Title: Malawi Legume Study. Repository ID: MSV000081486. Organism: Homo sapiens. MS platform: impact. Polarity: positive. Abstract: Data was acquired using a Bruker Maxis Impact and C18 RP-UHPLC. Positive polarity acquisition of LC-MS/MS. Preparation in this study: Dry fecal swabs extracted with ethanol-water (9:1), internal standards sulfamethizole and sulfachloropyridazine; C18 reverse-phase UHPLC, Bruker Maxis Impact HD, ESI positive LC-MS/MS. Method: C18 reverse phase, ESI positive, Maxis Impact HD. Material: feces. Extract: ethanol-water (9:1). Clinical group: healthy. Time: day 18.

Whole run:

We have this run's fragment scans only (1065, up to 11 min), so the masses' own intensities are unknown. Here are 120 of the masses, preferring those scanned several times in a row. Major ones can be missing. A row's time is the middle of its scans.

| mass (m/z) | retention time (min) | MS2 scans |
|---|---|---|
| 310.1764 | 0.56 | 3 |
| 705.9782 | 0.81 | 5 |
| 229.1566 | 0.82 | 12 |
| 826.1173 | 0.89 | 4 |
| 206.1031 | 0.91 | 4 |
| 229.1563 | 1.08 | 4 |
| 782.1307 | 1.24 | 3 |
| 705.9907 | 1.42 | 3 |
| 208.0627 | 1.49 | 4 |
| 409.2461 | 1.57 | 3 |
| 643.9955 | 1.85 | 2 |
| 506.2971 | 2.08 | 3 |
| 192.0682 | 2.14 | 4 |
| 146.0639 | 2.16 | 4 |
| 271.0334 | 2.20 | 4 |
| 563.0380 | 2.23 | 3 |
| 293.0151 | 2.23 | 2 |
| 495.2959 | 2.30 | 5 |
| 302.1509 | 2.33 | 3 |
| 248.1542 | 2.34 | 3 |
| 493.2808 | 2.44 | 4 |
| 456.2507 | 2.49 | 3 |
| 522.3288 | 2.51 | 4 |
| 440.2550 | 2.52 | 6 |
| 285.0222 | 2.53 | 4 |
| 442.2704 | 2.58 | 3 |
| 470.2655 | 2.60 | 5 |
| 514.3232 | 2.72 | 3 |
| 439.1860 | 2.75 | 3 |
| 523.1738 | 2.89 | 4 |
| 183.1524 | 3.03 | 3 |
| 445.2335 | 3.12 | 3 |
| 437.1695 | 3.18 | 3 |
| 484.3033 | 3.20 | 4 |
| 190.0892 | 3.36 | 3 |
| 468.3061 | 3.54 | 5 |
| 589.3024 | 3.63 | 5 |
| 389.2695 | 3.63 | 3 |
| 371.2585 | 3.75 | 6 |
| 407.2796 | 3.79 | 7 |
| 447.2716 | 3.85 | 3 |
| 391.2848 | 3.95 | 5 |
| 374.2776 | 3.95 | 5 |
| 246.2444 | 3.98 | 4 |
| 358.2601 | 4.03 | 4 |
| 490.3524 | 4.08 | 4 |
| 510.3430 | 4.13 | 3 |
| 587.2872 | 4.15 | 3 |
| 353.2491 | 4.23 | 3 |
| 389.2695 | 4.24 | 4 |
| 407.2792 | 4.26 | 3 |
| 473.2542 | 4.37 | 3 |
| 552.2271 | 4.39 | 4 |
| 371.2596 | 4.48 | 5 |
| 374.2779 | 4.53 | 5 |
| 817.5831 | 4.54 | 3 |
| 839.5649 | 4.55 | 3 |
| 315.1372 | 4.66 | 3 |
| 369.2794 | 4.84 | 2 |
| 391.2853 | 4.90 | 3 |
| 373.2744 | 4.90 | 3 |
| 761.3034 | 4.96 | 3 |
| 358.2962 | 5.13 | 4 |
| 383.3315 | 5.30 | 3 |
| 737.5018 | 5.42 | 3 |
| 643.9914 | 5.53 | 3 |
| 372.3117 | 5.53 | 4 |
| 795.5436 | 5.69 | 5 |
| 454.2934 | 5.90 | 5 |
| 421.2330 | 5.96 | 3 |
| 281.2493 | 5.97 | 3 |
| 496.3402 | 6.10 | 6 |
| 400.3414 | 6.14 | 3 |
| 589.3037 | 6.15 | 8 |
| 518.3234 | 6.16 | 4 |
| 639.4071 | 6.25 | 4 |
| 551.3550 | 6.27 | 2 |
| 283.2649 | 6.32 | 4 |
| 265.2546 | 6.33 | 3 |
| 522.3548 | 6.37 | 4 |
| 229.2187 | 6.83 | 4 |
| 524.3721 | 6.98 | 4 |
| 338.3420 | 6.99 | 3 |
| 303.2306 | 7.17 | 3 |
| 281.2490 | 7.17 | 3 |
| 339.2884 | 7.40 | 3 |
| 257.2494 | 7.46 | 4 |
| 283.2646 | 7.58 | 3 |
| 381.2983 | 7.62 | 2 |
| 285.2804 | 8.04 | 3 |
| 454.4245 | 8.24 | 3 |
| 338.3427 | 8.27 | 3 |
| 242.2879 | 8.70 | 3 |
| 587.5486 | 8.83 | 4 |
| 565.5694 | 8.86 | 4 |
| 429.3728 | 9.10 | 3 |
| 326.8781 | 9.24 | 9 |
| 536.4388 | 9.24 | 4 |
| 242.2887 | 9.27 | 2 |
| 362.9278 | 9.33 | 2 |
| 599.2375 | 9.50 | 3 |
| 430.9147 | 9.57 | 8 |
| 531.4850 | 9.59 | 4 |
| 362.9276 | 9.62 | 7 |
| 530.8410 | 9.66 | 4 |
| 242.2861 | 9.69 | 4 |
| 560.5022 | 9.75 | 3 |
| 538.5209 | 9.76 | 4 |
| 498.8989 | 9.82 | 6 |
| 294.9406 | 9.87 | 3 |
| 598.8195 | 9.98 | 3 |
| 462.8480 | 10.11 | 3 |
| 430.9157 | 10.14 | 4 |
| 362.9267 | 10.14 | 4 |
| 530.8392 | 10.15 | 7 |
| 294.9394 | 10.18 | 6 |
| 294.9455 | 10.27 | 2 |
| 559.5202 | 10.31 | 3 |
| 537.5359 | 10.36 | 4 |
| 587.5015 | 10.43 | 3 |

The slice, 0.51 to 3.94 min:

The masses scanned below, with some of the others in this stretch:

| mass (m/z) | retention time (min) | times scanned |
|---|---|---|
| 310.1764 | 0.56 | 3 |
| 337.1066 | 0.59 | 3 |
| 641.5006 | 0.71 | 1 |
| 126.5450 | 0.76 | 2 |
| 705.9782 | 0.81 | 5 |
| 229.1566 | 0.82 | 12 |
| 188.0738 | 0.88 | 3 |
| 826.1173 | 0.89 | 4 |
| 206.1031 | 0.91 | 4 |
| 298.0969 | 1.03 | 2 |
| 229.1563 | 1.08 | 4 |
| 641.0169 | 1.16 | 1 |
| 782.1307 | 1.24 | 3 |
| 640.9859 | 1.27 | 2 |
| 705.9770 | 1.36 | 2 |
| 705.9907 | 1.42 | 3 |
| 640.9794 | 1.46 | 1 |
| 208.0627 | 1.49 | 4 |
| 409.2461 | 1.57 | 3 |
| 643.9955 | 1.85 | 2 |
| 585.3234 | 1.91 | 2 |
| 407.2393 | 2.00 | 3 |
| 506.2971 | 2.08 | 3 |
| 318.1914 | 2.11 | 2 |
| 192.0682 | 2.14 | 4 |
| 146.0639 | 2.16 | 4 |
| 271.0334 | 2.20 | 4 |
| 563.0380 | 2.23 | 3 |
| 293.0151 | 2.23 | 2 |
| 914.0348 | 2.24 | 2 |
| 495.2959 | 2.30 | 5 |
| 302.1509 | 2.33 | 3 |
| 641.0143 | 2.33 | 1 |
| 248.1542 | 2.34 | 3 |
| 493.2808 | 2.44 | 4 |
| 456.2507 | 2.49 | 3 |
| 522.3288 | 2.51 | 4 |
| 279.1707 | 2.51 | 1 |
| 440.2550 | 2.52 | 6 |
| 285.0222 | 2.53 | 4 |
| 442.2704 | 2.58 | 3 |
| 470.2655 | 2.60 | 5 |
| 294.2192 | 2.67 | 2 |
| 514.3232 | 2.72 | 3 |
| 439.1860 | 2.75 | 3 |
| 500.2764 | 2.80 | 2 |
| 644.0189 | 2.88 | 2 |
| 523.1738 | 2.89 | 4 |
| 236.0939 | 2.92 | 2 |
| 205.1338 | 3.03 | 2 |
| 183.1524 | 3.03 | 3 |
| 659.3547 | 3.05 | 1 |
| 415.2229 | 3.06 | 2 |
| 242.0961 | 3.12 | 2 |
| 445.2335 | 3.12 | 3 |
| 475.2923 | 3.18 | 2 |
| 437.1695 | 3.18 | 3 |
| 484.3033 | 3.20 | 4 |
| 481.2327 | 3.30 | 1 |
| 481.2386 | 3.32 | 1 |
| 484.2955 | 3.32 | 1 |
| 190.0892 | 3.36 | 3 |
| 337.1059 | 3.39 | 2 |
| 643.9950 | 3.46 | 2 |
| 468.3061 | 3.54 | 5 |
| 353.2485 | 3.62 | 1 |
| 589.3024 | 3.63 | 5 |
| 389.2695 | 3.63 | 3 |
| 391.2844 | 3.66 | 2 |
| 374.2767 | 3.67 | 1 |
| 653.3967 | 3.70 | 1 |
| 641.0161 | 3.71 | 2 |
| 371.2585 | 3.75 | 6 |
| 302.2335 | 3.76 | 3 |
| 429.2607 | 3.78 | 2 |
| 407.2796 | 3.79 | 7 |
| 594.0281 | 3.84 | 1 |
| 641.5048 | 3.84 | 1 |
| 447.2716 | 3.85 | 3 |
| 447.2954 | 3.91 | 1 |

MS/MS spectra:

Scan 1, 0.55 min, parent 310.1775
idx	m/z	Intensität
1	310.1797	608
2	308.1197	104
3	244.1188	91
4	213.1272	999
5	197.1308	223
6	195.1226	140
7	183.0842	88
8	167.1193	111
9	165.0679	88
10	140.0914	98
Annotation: Ranked ion formulas (unconfirmed): C13H29NO5P+, score 0.65; C15H24N3O4+, score 0.10. Top candidate: [M+H]+ of C13H28NO5P. Assuming C13H29NO5P+: fragments: 197.1308 C8H22O3P+, 165.0679 C6H14O3P+.

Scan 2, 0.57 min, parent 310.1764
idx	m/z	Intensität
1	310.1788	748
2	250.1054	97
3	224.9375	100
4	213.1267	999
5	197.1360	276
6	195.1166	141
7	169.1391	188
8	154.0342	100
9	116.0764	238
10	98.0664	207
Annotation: Tentative composition C15H24N3O4+. This scan alone may not settle the call.

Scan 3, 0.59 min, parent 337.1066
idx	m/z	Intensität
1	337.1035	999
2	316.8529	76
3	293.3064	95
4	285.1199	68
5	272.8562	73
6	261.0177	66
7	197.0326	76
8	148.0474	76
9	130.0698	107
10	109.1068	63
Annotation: Tentative composition C18H18NaO5+. Another ion of the same compound would help confirm this.

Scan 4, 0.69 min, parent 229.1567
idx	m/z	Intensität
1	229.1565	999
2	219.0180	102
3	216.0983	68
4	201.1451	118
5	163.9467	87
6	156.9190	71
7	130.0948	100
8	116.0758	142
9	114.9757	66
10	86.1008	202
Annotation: Tentative composition C11H21N2O3+. This scan alone may not settle the call.

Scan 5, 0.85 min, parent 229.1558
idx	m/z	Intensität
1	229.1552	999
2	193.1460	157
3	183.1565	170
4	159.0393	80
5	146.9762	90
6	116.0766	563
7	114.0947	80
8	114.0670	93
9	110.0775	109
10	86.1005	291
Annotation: Ion formula C11H21N2O3+; adduct and structure open. This scan alone may not settle the call. Much of the strong signal is not assigned to this ion.

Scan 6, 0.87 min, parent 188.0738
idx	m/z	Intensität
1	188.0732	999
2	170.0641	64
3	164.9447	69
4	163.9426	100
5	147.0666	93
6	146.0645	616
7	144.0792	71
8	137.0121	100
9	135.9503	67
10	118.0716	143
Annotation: Precursor loses H2O to 170.0641. Tentative composition C8H14NO2S+. This scan alone may not settle the call.

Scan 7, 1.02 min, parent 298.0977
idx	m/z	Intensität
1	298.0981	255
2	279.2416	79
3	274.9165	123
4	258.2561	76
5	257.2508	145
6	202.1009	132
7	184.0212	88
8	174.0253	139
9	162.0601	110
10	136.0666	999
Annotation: [M+H]+ of C11H15N5O3S; a weak lead is 5'-methylthioadenosine, CSCC1OC(n2cnc3c(N)ncnc32)C(O)C1O or something close to it.
Candidates for C11H15N5O3S [M+H]+, with the chance of each: 5'-methylthioadenosine, CSCC1OC(n2cnc3c(N)ncnc32)C(O)C1O: 0.22; CSC1C(O)C(CO)OC1n1cnc2c(N)ncnc21: 0.04; none of these: 0.74

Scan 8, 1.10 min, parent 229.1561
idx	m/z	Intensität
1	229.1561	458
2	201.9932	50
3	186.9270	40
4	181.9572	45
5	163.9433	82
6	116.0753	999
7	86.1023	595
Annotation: Tentative composition C11H21N2O3+. This scan alone may not settle the call. Much of the strong signal is not assigned to this ion.

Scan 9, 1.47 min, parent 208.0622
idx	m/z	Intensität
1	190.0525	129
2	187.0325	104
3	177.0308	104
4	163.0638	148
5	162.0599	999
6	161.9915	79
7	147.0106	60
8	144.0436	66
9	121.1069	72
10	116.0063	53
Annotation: Precursor loses H2O to 190.0525. Tentative composition C10H10NO4+. This scan alone may not settle the call.

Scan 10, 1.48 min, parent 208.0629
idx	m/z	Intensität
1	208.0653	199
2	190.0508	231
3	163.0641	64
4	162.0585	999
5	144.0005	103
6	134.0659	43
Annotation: Precursor loses CH2O2 to 162.0585. C7H14NO4S+; most likely C7H13NO4S as [M+H]+. No structure assigned. Class: Carboxylic acids and derivatives. This scan alone may not settle the call.

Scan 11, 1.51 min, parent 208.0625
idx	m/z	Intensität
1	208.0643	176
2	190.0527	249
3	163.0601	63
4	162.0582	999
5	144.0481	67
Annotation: Precursor loses H2O to 190.0527. Tentative composition C7H14NO4S+. This scan alone may not settle the call.

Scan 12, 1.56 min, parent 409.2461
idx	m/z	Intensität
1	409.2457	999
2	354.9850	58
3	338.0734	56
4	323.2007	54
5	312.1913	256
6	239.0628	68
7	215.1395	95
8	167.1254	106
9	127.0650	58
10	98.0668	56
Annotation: Ion formula C20H33N4O5+; adduct and structure open. This scan alone may not settle the call.

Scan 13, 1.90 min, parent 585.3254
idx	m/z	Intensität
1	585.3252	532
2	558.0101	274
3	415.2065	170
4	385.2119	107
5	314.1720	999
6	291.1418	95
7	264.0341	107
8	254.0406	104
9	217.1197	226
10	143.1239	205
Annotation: C26H45N6O9+; most likely C26H44N6O9 as [M+H]+. No structure assigned. Class: Polypeptides. This scan alone may not settle the call.
Candidates for C26H44N6O9 [M+H]+, with the chance of each: CC(N)C(=O)NC(C(=O)NC(C(=O)N1CCCC1C(=O)N1CCCC1C(=O)NC(C(=O)O)C(C)O)C(C)O)C(C)C (in silico): 0.14; none of these: 0.86

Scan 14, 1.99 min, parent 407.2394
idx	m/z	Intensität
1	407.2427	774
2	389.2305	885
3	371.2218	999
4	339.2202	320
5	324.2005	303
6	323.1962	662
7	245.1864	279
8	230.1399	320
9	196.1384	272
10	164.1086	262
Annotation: Precursor loses H2O to 389.2305, C6H10O5 to 245.1864. Fragments: 389.2305 C18H33N2O7+, 323.1962 C17H27N2O4+, 245.1864 C12H25N2O3+, 230.1399 C11H20NO4+. Tentative composition C18H35N2O8+.

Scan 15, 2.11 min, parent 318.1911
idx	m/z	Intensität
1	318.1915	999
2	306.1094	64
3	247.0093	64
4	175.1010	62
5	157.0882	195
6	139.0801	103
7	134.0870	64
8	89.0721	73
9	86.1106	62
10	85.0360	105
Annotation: Ion formula C15H28NO6+; adduct and structure open. This scan alone may not settle the call.

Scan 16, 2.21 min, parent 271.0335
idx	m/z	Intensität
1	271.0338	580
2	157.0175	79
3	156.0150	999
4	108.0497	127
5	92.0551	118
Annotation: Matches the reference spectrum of sulfamethizole. Formula C9H10N4O2S2, ion [M+H]+, structure Cc1nnc(NS(=O)(=O)c2ccc(N)cc2)s1.

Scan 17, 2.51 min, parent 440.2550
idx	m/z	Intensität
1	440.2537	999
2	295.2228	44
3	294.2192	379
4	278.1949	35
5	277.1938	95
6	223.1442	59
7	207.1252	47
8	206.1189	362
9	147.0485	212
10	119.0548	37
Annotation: Fragment formulas: 277.1938 C21H25+, 223.1442 C12H19N2O2+, 206.1189 C12H16NO2+. C25H34N3O4+; most likely C25H33N3O4 as [M+H]+. No structure assigned.
Candidates for C25H33N3O4 [M+H]+, with the chance of each: O=C(C=Cc1ccc(O)cc1)NCCCCNCCCNC(=O)CCc1ccc(O)cc1 (in silico): 0.08; NCCCCN(CCCNC(=O)CCc1ccc(O)cc1)C(=O)C=Cc1ccc(O)cc1 (in silico): 0.06; none of these: 0.86

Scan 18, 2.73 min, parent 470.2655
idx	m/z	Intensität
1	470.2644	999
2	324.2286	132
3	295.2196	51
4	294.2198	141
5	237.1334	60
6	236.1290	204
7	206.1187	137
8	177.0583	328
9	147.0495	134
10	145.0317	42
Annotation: C26H36N3O5+; most likely C26H35N3O5 as [M+H]+. No structure assigned.

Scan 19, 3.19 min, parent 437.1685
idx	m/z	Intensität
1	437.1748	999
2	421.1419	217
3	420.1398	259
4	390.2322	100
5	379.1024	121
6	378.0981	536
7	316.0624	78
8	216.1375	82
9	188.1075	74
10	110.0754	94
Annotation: Precursor loses NH3 to 420.1398. Tentative composition C24H25N2O6+. This scan alone may not settle the call.

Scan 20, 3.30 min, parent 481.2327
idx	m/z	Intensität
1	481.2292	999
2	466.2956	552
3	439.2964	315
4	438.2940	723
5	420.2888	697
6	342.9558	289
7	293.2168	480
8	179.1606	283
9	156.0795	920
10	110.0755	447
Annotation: Tentative composition C25H34N2NaO6+. Another ion of the same compound would help confirm this. Much of the strong signal is not assigned to this ion.

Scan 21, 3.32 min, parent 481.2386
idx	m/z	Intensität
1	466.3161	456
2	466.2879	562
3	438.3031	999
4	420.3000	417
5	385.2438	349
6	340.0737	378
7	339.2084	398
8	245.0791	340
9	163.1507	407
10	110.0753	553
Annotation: Unknown.

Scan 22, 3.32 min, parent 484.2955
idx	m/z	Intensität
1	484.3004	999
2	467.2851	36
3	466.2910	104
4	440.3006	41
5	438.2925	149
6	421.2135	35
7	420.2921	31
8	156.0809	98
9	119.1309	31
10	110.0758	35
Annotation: Precursor loses CH2O2 to 438.2925.

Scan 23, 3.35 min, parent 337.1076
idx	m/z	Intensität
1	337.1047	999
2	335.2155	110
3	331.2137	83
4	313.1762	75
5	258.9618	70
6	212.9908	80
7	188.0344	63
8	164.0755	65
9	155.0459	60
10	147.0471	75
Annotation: Tentative composition C18H18NaO5+. Another ion of the same compound would help confirm this.

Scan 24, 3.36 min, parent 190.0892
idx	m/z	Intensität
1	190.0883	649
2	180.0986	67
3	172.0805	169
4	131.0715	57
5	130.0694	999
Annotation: C8H16NO2S+; most likely C8H15NO2S as [M+H]+. No structure assigned. This scan alone may not settle the call.

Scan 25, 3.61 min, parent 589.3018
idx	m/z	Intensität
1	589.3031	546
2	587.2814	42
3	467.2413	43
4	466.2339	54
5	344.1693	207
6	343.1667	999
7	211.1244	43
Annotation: Assigned product ions: 466.2339 C26H32N3O5+, 211.1244 C14H15N2+. Tentatively C=CC1=C(C)C(CC2=NC(=Cc3[nH]c(CC4NC(=O)C(C)=C4CC)c(C)c3CCC(=O)O)C(CCC(=O)O)=C2C)NC1=O (C33H40N4O6, [M+H]+). Class: Tetrapyrroles and derivatives.
Candidates for C33H40N4O6 [M+H]+, with the chance of each: C=CC1=C(C)C(CC2=NC(=Cc3[nH]c(CC4NC(=O)C(C)=C4CC)c(C)c3CCC(=O)O)C(CCC(=O)O)=C2C)NC1=O: 0.59; none of these: 0.41

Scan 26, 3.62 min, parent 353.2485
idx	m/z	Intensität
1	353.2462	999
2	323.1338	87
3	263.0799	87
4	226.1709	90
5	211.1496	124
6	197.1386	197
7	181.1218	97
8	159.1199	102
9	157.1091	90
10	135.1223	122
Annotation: Tentative composition C24H33O2+. This scan alone may not settle the call.

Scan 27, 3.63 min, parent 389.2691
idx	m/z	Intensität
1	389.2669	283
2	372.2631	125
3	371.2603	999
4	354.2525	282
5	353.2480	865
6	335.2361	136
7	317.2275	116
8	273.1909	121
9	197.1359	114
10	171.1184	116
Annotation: Precursor loses H2O to 371.2603, 2 H2O to 353.2480, 3 H2O to 335.2361. Ion formula C24H37O4+; adduct and structure open. This scan alone may not settle the call.
Candidates, with the chance of each: 3,12-Diketocholanic acid, CC(CCC(=O)O)C1CCC2C3CCC4CC(=O)CCC4(C)C3CC(=O)C12C as [M+H]+: 0.24; 7alpha-hydroxy-3-oxochol-4-en-24-oate, CC(CCC(=O)O)C1CCC2C3C(O)CC4=CC(=O)CCC4(C)C3CCC12C as [M+H]+: 0.03; 3beta,7alpha,12alpha-Trihydroxychol-5-en-24-oic Acid, CC(CCC(=O)O)C1CCC2C3C(O)C=C4CC(O)CCC4(C)C3CC(O)C12C as [M+H-H2O]+: 0.03; none of these: 0.70

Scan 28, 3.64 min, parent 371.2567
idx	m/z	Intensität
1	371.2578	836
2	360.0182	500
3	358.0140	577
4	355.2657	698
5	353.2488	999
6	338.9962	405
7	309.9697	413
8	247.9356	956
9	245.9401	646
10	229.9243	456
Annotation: Ion formula C24H35O3+; adduct and structure open. This scan alone may not settle the call. Much of the strong signal is not assigned to this ion.

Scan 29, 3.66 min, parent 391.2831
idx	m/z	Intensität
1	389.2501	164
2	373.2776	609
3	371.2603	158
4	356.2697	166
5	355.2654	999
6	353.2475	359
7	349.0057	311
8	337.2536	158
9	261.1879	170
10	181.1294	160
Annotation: Fragment formulas: 355.2654 C24H35O2+, 337.2536 C24H33O+. Ion formula C24H39O4+; adduct and structure open.

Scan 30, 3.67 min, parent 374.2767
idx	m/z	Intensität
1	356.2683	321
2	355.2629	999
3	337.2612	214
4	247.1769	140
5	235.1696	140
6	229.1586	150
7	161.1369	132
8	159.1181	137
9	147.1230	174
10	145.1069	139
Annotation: No confident match or formula.

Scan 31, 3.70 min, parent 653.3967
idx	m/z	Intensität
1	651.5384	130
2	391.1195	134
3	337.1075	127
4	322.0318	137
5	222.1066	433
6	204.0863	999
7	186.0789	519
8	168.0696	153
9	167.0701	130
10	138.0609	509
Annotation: Tentative composition C34H57N2O10+. This scan alone may not settle the call.
Candidates for C34H56N2O10 [M+H]+, with the chance of each: CC(=O)NC1C(OC2CC3CC(O)CCC3(C)C3CCC4(C)C(C(C)CCC(=O)NCC(=O)O)CCC4C23)OC(CO)C(O)C1O: 0.25; CC(=O)NC1C(OC2CCC3(C)C(C2)CC(O)C2C3CCC3(C)C(C(C)CCC(=O)NCC(=O)O)CCC23)OC(CO)C(O)C1O: 0.25; CC(=O)NC1C(OC2CCC3(C)C(CCC4C3CC(O)C3(C)C(C(C)CCC(=O)NCC(=O)O)CCC43)C2)OC(CO)C(O)C1O: 0.07; none of these: 0.43

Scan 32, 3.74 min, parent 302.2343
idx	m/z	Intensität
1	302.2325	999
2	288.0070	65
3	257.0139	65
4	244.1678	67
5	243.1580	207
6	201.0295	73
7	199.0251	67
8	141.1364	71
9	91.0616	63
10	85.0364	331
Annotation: Tentative composition C16H32NO4+. This scan alone may not settle the call.

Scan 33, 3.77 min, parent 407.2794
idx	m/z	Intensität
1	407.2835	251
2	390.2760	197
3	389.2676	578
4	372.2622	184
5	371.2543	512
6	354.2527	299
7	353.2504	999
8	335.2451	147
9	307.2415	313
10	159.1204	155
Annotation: Precursor loses H2O to 389.2676. C24H39O5+; most likely C24H38O5 as [M+H]+. No structure assigned.
Candidates for C24H38O5 [M+H]+, with the chance of each: 3-alpha-7-beta-12-keto, CC(CCC(=O)O)C1CCC2C3C(O)CC4CC(O)CCC4(C)C3CC(=O)C12C: 0.15; 3alpha,12beta-Dihydroxy-11-oxo-5beta-cholan-24-oic Acid, CC(CCC(=O)O)C1CCC2C3CCC4CC(O)CCC4(C)C3C(=O)C(O)C12C: 0.09; 3alpha,9alpha-Dihydroxy-11-oxo-5beta-cholan-24-oic Acid, CC(CCC(=O)O)C1CCC2C3CCC4CC(O)CCC4(C)C3(O)C(=O)CC12C: 0.08; CC(CCC(=O)O)C1CCC2C3C(=O)C(O)C4CC(O)CCC4(C)C3CCC12C: 0.08; CC(CCC(=O)O)C1CCC2C3C(O)CC4CC(O)CCC4(C)C3C(=O)CC12C: 0.06; none of these: 0.54

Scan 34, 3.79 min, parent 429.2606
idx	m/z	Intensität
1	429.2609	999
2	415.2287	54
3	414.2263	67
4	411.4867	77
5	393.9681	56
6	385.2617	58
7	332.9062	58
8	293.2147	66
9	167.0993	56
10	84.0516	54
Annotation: Appears at about the same time as scan 33, and the two masses fit one molecule, C24H38O5, as [M+H]+ there and [M+Na]+ here. The ion is then C24H38NaO5+.

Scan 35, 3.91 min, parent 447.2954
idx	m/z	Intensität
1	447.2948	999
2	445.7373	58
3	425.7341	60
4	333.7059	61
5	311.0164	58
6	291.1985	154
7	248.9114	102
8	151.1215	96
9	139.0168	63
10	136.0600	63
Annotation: Tentative composition C21H44NaO8+. Another ion of the same compound would help confirm this.

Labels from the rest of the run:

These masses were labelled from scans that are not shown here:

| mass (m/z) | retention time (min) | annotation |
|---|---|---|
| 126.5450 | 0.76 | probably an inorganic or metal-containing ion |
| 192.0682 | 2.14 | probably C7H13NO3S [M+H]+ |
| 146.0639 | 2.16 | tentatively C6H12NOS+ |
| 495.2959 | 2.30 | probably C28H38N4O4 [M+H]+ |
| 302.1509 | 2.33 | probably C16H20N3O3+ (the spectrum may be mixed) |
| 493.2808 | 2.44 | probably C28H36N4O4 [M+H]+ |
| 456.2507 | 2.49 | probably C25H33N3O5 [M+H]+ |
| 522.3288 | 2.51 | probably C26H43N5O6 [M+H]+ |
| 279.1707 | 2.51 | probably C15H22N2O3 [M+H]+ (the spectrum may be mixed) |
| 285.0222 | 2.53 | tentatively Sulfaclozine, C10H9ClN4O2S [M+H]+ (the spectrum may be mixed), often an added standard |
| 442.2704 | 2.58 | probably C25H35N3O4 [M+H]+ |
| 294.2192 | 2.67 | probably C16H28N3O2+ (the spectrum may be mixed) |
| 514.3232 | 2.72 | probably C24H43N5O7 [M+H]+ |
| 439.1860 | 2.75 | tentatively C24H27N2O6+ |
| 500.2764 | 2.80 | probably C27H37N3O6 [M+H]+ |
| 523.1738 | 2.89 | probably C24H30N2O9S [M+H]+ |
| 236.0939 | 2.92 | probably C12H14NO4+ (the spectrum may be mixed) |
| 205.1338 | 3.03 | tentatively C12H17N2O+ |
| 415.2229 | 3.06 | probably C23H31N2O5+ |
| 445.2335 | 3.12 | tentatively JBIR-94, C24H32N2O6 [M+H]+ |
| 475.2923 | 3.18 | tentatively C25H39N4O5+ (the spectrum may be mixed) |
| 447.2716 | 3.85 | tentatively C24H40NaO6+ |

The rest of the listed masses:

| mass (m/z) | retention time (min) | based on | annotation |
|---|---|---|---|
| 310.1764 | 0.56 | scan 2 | tentatively C15H24N3O4+ |
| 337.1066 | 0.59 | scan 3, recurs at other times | tentatively C18H18NaO5+ (perhaps background, or a peak's tail) |
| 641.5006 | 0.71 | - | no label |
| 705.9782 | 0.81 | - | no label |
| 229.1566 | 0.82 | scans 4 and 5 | tentatively C11H21N2O3+ |
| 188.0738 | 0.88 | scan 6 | tentatively C8H14NO2S+ |
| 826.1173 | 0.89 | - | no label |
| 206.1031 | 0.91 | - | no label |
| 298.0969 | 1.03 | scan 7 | tentatively 5'-methylthioadenosine or an isomer, C11H15N5O3S [M+H]+ |
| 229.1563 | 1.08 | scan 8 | tentatively C11H21N2O3+ (the spectrum may be mixed) |
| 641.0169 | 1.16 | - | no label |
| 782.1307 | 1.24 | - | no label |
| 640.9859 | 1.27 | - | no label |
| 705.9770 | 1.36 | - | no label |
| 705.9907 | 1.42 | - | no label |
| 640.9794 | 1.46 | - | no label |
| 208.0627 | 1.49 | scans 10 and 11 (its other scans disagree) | probably C7H13NO4S [M+H]+ |
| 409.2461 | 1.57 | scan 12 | probably C20H33N4O5+ |
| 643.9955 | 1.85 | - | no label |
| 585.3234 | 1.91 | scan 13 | probably C26H44N6O9 [M+H]+ |
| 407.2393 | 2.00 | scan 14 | tentatively C18H35N2O8+ |
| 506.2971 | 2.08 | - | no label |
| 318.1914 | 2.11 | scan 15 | probably C15H28NO6+ |
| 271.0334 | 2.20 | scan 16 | putatively sulfamethizole, C9H10N4O2S2 [M+H]+, often an added standard |
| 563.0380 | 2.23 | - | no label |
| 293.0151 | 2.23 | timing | probably [M+Na]+ of the molecule that gives 271.0334 (putatively sulfamethizole), often an added standard |
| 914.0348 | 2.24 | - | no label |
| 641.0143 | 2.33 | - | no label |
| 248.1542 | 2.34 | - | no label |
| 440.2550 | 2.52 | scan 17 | probably C25H33N3O4 [M+H]+ |
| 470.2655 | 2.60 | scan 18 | probably C26H35N3O5 [M+H]+ |
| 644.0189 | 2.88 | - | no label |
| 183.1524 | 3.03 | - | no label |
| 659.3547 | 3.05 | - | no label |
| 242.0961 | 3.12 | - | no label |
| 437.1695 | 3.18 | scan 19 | tentatively C24H25N2O6+ |
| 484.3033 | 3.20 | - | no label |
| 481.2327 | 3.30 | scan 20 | tentatively C25H34N2NaO6+ (the spectrum may be mixed) |
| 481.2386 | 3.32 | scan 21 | no label |
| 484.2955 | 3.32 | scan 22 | no label |
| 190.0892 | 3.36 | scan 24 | probably C8H15NO2S [M+H]+ |
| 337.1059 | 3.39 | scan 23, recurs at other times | tentatively C18H18NaO5+ (perhaps background, or a peak's tail) |
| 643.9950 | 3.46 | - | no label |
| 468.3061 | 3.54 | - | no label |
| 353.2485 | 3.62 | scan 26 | tentatively C24H33O2+ |
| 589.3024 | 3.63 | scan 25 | tentatively C=CC1=C(C)C(CC2=NC(=Cc3[nH]c(CC4NC(=O)C(C)=C4CC)c(C)c3CCC(=O)O)C(CCC(=O)O)=C2C)NC1=O, C33H40N4O6 [M+H]+ |
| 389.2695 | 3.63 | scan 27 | probably C24H37O4+ |
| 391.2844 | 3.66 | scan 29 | probably C24H39O4+ |
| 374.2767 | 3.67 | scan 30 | no label |
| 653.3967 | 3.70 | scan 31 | tentatively C34H57N2O10+ |
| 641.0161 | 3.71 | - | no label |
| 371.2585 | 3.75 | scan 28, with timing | probably [M+H-2H2O]+ of the molecule that gives 407.2796 (C24H38O5) |
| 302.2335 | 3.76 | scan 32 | tentatively C16H32NO4+ |
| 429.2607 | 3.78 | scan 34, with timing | probably [M+Na]+ of the molecule that gives 407.2796 (C24H38O5) |
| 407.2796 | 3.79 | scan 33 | probably C24H38O5 [M+H]+ |
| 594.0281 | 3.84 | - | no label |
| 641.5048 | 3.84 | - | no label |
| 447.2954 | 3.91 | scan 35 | tentatively C21H44NaO8+ |

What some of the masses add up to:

- At 2.20 min, 2 masses probably come from one molecule, putatively sulfamethizole (C9H10N4O2S2), often an added standard: 271.0334 [M+H]+ and 293.0151 [M+Na]+.
- At 3.79 min, 3 masses probably come from one molecule, C24H38O5: 407.2796 [M+H]+, 429.2607 [M+Na]+ and 371.2585 [M+H-2H2O]+.